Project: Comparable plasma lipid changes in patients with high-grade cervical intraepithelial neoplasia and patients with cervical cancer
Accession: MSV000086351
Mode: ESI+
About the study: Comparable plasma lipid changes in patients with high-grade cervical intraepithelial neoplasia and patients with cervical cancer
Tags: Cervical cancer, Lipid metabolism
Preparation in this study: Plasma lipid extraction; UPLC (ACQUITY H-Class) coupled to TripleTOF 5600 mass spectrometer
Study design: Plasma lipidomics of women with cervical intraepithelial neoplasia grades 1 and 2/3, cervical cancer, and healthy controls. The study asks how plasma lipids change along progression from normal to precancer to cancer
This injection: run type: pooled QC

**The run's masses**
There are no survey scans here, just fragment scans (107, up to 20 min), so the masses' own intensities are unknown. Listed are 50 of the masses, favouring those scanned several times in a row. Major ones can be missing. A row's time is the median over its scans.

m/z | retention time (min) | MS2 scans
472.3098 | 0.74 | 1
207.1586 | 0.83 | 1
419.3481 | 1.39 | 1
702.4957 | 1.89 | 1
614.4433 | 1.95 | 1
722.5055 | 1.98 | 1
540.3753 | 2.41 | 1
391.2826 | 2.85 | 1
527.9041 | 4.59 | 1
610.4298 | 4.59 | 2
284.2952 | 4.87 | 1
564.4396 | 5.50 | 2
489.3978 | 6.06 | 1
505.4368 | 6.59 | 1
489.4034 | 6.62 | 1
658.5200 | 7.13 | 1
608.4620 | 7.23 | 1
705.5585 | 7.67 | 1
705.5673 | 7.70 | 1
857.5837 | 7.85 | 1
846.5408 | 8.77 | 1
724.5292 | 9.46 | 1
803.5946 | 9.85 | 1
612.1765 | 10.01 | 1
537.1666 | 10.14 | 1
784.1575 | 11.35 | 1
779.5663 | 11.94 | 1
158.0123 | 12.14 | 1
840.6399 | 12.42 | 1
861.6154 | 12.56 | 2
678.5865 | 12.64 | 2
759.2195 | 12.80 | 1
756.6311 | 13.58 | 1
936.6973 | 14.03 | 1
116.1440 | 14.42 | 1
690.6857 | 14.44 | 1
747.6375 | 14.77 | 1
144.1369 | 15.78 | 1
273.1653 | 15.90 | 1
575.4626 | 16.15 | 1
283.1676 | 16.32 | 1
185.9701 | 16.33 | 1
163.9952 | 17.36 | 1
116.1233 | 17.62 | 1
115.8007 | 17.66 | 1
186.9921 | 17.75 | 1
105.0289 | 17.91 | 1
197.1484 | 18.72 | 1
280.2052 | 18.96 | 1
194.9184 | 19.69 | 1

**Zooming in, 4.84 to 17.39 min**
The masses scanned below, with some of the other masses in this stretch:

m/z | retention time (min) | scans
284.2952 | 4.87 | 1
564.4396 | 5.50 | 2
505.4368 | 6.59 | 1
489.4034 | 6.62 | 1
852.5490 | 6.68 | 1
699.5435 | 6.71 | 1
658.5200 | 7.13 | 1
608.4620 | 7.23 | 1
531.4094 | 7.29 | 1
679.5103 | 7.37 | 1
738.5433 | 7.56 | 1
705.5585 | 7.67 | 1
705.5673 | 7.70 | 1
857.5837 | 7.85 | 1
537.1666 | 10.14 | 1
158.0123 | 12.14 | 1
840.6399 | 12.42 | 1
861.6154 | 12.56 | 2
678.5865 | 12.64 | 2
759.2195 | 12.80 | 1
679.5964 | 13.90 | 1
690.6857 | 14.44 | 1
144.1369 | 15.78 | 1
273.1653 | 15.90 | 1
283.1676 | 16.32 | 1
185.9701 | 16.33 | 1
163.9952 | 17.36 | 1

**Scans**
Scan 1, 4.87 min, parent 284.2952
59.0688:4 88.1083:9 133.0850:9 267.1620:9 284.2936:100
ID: Best ion formula, uncertain: C18H38NO+.

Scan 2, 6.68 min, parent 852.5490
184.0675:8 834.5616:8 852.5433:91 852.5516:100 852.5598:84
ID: Best ion formula, uncertain: C50H79NO8P+.

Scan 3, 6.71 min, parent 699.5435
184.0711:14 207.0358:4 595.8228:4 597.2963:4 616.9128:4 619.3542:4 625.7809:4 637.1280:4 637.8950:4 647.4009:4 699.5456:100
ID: Best ion formula, uncertain: C39H76N2O6P+.

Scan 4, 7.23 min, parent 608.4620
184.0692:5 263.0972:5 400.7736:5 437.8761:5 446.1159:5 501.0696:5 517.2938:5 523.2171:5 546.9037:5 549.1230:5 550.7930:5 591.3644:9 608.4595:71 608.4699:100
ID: Best ion formula, uncertain: C32H67NO7P+. This scan alone may not settle the call.

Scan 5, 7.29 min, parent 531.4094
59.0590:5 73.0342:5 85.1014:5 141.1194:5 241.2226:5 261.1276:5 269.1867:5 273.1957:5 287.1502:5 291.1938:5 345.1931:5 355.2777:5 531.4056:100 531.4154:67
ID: Best ion formula, uncertain: C30H59O5S+. This scan alone may not settle the call.

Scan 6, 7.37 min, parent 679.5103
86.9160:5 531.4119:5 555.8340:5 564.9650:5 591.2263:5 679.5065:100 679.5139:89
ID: Reads as inorganic or metal-containing ion.

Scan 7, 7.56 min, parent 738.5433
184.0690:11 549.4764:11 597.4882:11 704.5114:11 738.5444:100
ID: Best ion formula, uncertain: C42H77NO7P+.

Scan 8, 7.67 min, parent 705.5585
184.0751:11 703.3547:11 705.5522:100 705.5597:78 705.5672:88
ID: Best ion formula, uncertain: C38H78N2O7P+.

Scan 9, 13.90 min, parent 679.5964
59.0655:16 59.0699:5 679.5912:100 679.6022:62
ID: Best ion formula, uncertain: C41H79N2O5+. Another ion of the same compound would help confirm this.

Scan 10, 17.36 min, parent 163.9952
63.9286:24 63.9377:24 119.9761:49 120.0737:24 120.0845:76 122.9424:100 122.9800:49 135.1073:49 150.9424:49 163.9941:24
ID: Reads as inorganic or metal-containing ion.

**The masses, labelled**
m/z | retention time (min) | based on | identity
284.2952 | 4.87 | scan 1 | tentatively C18H38NO+
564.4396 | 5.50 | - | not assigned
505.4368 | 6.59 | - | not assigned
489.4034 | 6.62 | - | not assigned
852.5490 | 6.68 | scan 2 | tentatively C50H79NO8P+
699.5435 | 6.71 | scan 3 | tentatively C39H76N2O6P+
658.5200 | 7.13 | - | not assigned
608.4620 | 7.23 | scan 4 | tentatively C32H67NO7P+
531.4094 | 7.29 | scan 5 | tentatively C30H59O5S+
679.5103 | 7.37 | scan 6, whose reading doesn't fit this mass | not assigned
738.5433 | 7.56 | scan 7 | tentatively C42H77NO7P+
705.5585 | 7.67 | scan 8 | tentatively C38H78N2O7P+
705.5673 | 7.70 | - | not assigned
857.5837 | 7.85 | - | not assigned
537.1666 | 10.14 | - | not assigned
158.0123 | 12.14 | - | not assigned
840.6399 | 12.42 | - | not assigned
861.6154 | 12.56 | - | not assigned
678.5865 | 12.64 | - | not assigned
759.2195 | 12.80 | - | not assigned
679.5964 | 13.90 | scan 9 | tentatively C41H79N2O5+
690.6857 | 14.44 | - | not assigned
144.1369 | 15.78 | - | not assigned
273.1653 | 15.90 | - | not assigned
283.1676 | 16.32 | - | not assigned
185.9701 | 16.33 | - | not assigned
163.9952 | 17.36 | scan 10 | probably an inorganic or metal-containing ion